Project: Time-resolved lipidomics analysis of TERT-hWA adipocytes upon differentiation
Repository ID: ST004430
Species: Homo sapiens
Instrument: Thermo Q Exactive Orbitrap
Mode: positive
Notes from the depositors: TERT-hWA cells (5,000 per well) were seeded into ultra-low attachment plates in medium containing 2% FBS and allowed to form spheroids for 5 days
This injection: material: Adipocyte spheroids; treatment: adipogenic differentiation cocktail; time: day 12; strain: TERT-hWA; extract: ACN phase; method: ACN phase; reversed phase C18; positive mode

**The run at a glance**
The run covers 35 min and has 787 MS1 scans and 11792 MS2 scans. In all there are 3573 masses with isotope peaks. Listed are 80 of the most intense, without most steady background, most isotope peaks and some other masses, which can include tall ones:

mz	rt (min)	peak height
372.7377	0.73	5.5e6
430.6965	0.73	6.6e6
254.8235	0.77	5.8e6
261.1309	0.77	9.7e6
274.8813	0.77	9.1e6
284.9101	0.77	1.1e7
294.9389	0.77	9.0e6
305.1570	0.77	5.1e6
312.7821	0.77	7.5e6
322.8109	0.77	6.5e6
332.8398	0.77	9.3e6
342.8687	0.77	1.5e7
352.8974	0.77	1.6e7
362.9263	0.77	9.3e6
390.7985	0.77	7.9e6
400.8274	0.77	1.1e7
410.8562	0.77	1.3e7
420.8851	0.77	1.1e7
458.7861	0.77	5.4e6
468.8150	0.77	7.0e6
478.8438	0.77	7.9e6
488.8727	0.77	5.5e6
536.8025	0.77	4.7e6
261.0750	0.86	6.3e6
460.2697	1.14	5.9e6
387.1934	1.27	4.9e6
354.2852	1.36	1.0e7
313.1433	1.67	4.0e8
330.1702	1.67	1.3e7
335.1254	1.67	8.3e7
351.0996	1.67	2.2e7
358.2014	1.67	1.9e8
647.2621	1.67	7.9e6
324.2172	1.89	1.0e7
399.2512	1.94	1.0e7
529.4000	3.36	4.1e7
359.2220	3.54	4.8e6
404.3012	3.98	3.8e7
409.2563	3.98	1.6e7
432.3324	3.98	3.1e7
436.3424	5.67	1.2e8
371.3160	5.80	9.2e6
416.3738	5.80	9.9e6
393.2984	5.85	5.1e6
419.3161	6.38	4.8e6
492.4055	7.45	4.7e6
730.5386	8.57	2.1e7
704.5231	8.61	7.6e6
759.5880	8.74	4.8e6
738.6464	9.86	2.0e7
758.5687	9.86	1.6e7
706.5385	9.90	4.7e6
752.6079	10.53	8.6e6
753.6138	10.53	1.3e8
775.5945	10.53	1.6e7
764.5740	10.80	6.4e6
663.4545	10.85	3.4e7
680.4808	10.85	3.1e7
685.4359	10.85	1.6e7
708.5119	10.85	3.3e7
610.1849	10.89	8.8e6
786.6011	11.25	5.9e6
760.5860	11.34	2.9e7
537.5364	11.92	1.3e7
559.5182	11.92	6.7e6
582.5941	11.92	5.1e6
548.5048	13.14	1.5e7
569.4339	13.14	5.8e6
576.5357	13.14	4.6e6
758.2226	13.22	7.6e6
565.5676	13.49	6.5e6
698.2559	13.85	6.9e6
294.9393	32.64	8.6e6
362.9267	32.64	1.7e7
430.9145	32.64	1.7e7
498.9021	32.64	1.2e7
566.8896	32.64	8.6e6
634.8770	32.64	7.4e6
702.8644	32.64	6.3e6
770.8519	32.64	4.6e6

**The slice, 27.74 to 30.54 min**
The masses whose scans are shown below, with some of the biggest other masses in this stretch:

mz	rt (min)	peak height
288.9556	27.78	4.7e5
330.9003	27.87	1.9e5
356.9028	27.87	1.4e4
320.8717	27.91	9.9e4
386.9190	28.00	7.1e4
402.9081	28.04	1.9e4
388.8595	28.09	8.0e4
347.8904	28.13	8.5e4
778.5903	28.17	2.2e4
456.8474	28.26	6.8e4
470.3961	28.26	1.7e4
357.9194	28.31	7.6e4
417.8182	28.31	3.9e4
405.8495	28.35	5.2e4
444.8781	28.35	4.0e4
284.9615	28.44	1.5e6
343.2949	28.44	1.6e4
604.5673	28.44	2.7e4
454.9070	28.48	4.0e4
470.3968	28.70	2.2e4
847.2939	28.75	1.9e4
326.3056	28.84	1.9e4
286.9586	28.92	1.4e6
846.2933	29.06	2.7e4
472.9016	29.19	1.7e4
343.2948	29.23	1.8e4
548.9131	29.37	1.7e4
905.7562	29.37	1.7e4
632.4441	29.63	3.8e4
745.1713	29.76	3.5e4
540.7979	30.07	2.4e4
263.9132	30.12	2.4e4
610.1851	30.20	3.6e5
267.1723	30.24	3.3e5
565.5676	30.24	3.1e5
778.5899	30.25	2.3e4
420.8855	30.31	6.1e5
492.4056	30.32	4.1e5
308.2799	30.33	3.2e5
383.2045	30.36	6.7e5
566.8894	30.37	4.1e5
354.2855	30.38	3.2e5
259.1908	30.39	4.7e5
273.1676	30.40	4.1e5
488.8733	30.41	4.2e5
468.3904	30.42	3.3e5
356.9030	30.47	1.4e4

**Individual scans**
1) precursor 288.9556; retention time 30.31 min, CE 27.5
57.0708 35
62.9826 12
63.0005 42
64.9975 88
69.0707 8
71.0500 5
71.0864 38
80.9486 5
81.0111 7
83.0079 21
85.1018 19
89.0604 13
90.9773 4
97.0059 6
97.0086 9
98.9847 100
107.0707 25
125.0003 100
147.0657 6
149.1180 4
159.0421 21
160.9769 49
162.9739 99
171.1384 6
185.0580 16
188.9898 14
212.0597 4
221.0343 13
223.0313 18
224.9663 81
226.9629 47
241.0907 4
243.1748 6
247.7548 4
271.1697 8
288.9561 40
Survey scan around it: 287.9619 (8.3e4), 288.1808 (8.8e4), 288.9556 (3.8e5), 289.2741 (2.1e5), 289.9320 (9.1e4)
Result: By mass alone: 85.1018 C6H13+. No confident formula. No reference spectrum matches. The spectrum may be mixed.

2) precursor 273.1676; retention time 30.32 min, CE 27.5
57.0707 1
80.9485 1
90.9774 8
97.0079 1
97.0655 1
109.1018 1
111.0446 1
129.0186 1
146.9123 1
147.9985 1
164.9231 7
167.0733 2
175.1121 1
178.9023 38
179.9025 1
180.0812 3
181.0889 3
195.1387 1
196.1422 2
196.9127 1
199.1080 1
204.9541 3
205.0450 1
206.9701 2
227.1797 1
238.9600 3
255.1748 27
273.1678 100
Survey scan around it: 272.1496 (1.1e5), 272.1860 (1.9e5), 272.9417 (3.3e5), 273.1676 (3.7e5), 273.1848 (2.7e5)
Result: Composition C12H26NaO5+; not identified further. Another ion of the same compound would help confirm this. The spectrum may be mixed.

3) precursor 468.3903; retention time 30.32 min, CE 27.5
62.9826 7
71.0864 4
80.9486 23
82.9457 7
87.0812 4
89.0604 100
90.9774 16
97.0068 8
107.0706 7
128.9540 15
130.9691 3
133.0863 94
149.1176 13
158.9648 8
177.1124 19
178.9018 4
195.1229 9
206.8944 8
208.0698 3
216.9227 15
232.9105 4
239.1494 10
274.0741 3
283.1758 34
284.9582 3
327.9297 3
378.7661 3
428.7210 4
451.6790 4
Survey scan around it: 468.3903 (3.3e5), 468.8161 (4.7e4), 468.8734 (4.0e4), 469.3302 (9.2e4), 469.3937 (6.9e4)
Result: Ion C24H54NO7+, likely [M+NH4]+ of C24H50O7; structure open. (p = 0.81). Likely class: Organooxygen compounds.
Candidates for C24H50O7 [M+NH4]+, with the chance of each:
Hexaethylene glycol monododecyl ether, CCCCCCCCCCCCOCCOCCOCCOCCOCCOCCO: 0.29
other: 0.71
Peak assignments:
107.0706: C4H11O3+
149.1176: C7H17O3+
195.1229: C8H19O5+
239.1494: C10H23O6+
283.1758: C12H27O7+

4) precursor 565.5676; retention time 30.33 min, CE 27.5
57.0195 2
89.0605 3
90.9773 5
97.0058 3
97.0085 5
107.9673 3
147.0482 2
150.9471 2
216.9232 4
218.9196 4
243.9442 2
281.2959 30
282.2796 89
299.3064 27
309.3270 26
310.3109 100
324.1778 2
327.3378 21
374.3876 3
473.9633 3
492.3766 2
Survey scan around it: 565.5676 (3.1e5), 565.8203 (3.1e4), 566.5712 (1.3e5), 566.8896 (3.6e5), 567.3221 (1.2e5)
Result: Likely N-[2-(hexadecanoylamino)ethyl]octadecanamide, CCCCCCCCCCCCCCCCCC(=O)NCCNC(=O)CCCCCCCCCCCCCCC or a close isomer (C36H72N2O2, [M+H]+). (p = 0.72). Likely class: Fatty Acyls.
Peak assignments:
281.2959: C18H37N2+
282.2796: C18H36NO+
299.3064: C18H39N2O+
309.3270: C20H41N2+
310.3109: C20H40NO+
327.3378: C20H43N2O+

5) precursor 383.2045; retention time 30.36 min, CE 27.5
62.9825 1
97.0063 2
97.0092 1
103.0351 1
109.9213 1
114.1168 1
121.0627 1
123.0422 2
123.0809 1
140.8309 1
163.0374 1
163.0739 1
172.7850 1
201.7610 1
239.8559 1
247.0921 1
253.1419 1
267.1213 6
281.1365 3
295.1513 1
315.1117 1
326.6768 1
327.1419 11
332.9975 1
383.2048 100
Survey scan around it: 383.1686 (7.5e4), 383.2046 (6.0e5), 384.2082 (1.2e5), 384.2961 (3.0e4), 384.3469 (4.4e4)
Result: [M+Na]+ of C18H32O7, probably Tributyl citrate, CCCCOC(=O)CC(O)(CC(=O)OCCCC)C(=O)OCCCC. (p = 0.82). Likely class: Carboxylic acids and derivatives.
Candidates for C18H32O7 [M+Na]+, with the chance of each:
Tributyl citrate, CCCCOC(=O)CC(O)(CC(=O)OCCCC)C(=O)OCCCC: 0.82
tris(2-methylpropyl) 2-hydroxypropane-1,2,3-tricarboxylate, CC(C)COC(=O)CC(O)(CC(=O)OCC(C)C)C(=O)OCC(C)C: 0.05
other: 0.13
Peak assignments:
121.0627: C6H10NaO+
123.0422: C5H8NaO2+
123.0809: C8H11O+
163.0374: C7H8NaO3+
163.0739: C8H12NaO2+
253.1419: C12H22NaO4+
267.1213: C12H20NaO5+
281.1365: C13H22NaO5+
327.1419: C14H24NaO7+ (loss of C4H8)
383.2048: precursor

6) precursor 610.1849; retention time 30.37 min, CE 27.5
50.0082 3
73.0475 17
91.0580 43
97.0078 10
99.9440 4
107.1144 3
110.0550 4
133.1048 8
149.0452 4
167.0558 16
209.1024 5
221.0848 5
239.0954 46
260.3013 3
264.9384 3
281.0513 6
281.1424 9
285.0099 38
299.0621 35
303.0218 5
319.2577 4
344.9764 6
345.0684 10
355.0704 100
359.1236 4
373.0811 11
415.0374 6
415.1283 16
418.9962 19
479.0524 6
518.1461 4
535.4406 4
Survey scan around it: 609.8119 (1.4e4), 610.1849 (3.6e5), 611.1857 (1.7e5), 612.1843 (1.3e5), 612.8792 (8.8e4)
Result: Likely siloxane background ion. (p = 0.95)

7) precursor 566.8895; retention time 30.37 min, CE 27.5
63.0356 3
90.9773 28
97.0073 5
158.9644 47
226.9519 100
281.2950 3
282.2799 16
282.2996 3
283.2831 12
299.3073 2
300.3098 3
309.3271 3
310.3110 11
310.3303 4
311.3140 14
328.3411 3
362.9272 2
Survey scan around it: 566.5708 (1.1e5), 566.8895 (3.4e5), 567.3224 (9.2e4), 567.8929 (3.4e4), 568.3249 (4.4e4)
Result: Likely salt cluster ion. (p = 0.82)

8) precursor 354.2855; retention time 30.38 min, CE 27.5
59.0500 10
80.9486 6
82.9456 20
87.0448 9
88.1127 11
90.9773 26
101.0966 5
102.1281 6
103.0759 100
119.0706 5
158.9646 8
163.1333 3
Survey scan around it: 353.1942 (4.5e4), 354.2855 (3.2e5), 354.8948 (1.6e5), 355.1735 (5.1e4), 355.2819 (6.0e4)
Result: Tentatively CCCCOCCOCCOCOCCOCCOCCCC (C17H36O6, [M+NH4]+). (p = 0.61).
Candidates for C17H36O6 [M+NH4]+, with the chance of each:
CCCCOCCOCCOCOCCOCCOCCCC: 0.61
other: 0.39
Peak assignments:
59.0500: C3H7O+
87.0448: C4H7O2+
101.0966: C6H13O+
103.0759: C5H11O2+
119.0706: C5H11O3+

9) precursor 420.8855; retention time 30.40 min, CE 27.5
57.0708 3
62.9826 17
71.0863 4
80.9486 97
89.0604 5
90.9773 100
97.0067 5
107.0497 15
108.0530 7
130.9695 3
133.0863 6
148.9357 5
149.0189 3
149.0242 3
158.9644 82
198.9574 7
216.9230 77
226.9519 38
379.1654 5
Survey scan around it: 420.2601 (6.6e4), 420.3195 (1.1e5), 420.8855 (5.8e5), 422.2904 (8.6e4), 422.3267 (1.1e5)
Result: Likely inorganic or metal-containing ion. (p = 0.80)

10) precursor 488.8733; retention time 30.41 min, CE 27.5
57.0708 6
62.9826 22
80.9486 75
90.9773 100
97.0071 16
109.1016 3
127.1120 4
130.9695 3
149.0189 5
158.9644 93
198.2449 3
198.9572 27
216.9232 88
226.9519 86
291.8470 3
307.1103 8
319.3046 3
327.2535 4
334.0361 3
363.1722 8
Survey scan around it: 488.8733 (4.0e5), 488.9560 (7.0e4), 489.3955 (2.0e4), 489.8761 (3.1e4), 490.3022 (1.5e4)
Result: Likely inorganic or metal-containing ion. (p = 0.80)

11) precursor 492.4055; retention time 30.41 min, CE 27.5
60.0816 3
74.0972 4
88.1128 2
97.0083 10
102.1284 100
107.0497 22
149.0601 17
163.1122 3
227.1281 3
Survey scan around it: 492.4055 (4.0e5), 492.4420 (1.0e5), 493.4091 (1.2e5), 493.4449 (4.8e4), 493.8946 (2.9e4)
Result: Tentative composition C30H54NO4+. (p = 0.88).
Peak assignments:
107.0497: C7H7O+
149.0601: C9H9O2+

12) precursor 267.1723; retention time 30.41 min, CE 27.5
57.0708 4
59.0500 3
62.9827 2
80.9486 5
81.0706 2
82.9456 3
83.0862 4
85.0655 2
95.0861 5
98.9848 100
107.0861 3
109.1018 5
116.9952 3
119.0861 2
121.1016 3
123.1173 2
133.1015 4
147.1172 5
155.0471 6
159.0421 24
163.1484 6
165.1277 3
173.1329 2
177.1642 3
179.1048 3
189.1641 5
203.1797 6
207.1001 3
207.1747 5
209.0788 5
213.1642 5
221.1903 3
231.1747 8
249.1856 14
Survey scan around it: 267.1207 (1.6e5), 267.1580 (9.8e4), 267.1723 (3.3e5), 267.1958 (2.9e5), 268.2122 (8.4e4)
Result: Tentatively Tributyl phosphate, CCCCOP(=O)(OCCCC)OCCCC (C12H27O4P, [M+H]+). This scan alone may not settle the call. (p = 0.52) The spectrum may be mixed.
Candidates for C12H27O4P [M+H]+, with the chance of each:
Tributyl phosphate, CCCCOP(=O)(OCCCC)OCCCC: 0.52
Triisobutyl phosphate, CC(C)COP(=O)(OCC(C)C)OCC(C)C: 0.12
other: 0.36
Peak assignments:
57.0708: C4H9+
95.0861: C7H11+
98.9848: H4O4P+
109.1018: C8H13+
133.1015: C10H13+
147.1172: C11H15+
155.0471: C4H12O4P+
163.1484: C12H19+

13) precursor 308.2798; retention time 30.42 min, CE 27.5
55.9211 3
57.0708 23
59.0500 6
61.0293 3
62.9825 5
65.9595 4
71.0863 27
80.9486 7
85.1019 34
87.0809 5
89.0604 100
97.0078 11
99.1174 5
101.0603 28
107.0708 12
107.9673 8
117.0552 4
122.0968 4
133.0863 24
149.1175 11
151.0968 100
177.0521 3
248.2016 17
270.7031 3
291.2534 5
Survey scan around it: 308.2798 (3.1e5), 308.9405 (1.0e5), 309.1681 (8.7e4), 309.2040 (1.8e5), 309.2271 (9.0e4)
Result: [M+NH4]+ of C16H34O4; a weak lead is 2-[2-(2-decoxyethoxy)ethoxy]ethanol, CCCCCCCCCCOCCOCCOCCO or something close to it. (p = 0.51). Likely class: Organooxygen compounds.
Candidates for C16H34O4 [M+NH4]+, with the chance of each:
2-[2-(2-decoxyethoxy)ethoxy]ethanol, CCCCCCCCCCOCCOCCOCCO: 0.39
2-[2-(2-decan-2-yloxyethoxy)ethoxy]ethanol, CCCCCCCCC(C)OCCOCCOCCO: 0.18
other: 0.43
Peak assignments:
57.0708: C4H9+
59.0500: C3H7O+
71.0863: C5H11+
85.1019: C6H13+
87.0809: C5H11O+
99.1174: C7H15+
101.0603: C5H9O2+
107.0708: C4H11O3+
117.0552: C5H9O3+
149.1175: C7H17O3+
151.0968: C6H15O4+
291.2534: C16H35O4+ (loss of NH3)

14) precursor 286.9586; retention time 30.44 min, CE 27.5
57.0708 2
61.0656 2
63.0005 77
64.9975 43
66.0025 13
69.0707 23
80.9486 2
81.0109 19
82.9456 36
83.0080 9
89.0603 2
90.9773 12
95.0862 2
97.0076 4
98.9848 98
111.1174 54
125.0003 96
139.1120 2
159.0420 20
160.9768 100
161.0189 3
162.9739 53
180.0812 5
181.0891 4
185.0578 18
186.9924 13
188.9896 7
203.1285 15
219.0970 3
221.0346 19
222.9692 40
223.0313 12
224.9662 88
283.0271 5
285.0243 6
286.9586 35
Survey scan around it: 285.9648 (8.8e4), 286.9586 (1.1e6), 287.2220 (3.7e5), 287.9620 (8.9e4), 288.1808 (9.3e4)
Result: Composition C6H13Cl3O4P+; not identified further. What was isolated is the M+2 isotope of that ion.

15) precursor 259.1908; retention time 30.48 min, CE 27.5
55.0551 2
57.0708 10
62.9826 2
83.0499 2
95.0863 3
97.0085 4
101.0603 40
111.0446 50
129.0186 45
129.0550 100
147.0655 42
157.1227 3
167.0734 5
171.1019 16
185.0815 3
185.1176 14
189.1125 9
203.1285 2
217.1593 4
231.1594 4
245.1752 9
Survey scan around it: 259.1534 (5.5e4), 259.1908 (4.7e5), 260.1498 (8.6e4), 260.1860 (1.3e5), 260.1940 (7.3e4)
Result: Ion C14H27O4+, likely [M+H]+ of C14H26O4; structure open. (p = 1.00). Likely class: Fatty Acyls.
Peak assignments:
57.0708: C4H9+
101.0603: C5H9O2+
111.0446: C6H7O2+
129.0550: C6H9O3+
147.0655: C6H11O4+
171.1019: C9H15O3+ (loss of C5H12O)
185.1176: C10H17O3+ (loss of C4H10O)
189.1125: C9H17O4+ (loss of C5H10)
245.1752: C13H25O4+ (loss of CH2)

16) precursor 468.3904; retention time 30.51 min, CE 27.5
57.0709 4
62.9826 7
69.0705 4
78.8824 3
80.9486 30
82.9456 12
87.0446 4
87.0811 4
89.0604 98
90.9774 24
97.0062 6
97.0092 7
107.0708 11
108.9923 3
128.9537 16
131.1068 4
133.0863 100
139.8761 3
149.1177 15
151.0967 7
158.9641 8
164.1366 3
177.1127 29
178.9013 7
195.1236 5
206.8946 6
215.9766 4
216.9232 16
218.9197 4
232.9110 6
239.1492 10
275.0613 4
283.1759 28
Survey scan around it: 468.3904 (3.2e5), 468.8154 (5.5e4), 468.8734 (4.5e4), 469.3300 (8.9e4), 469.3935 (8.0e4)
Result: Ion C24H54NO7+, likely [M+NH4]+ of C24H50O7; structure open. (p = 0.81). Likely class: Organooxygen compounds.
Candidates for C24H50O7 [M+NH4]+, with the chance of each:
Hexaethylene glycol monododecyl ether, CCCCCCCCCCCCOCCOCCOCCOCCOCCOCCO: 0.29
other: 0.71
Peak assignments:
69.0705: C5H9+
87.0446: C4H7O2+
107.0708: C4H11O3+
149.1177: C7H17O3+
151.0967: C6H15O4+
195.1236: C8H19O5+
239.1492: C10H23O6+
283.1759: C12H27O7+

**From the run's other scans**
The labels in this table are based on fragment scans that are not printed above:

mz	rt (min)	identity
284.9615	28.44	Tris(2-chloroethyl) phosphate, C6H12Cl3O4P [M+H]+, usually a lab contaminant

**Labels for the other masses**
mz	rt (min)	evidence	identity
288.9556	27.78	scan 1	unknown
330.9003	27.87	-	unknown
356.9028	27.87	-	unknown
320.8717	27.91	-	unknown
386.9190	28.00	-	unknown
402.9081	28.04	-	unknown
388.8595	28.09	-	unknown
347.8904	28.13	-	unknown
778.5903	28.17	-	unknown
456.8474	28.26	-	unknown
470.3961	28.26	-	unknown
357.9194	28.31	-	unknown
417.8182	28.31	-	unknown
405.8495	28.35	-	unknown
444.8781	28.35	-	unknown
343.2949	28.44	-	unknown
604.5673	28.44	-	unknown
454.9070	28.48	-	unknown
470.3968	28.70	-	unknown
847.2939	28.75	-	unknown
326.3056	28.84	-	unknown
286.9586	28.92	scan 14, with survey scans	probably an isotope peak of 284.9615
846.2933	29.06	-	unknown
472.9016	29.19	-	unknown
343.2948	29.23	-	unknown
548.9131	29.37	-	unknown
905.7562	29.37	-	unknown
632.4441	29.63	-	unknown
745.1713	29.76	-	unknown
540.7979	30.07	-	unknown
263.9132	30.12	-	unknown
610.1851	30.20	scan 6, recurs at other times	probably a siloxane background ion (perhaps background, or a peak's tail)
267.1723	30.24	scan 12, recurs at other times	tentatively Tributyl phosphate, C12H27O4P [M+H]+ (the spectrum may be mixed), usually a lab contaminant (perhaps background, or a peak's tail)
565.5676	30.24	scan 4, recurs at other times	likely N-[2-(hexadecanoylamino)ethyl]octadecanamide or an isomer, C36H72N2O2 [M+H]+, usually a lab contaminant (perhaps background, or a peak's tail)
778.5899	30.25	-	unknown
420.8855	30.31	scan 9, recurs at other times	probably an inorganic or metal-containing ion (perhaps background, or a peak's tail)
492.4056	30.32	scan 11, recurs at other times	tentatively C30H54NO4+ (perhaps background, or a peak's tail)
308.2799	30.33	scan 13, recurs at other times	tentatively 2-[2-(2-decoxyethoxy)ethoxy]ethanol or an isomer, C16H34O4 [M+NH4]+, usually a lab contaminant (perhaps background, or a peak's tail)
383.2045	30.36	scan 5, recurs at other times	likely Tributyl citrate, C18H32O7 [M+Na]+, usually a lab contaminant (perhaps background, or a peak's tail)
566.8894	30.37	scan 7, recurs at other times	probably a salt cluster ion (perhaps background, or a peak's tail)
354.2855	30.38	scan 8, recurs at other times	tentatively CCCCOCCOCCOCOCCOCCOCCCC, C17H36O6 [M+NH4]+, usually a lab contaminant (perhaps background, or a peak's tail)
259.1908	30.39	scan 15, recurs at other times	probably C14H26O4 [M+H]+ (perhaps background, or a peak's tail)
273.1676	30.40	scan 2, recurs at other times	probably C12H26NaO5+ (the spectrum may be mixed) (perhaps background, or a peak's tail)
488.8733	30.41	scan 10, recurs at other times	probably an inorganic or metal-containing ion (perhaps background, or a peak's tail)
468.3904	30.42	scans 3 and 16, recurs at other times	probably C24H50O7 [M+NH4]+ (perhaps background, or a peak's tail)
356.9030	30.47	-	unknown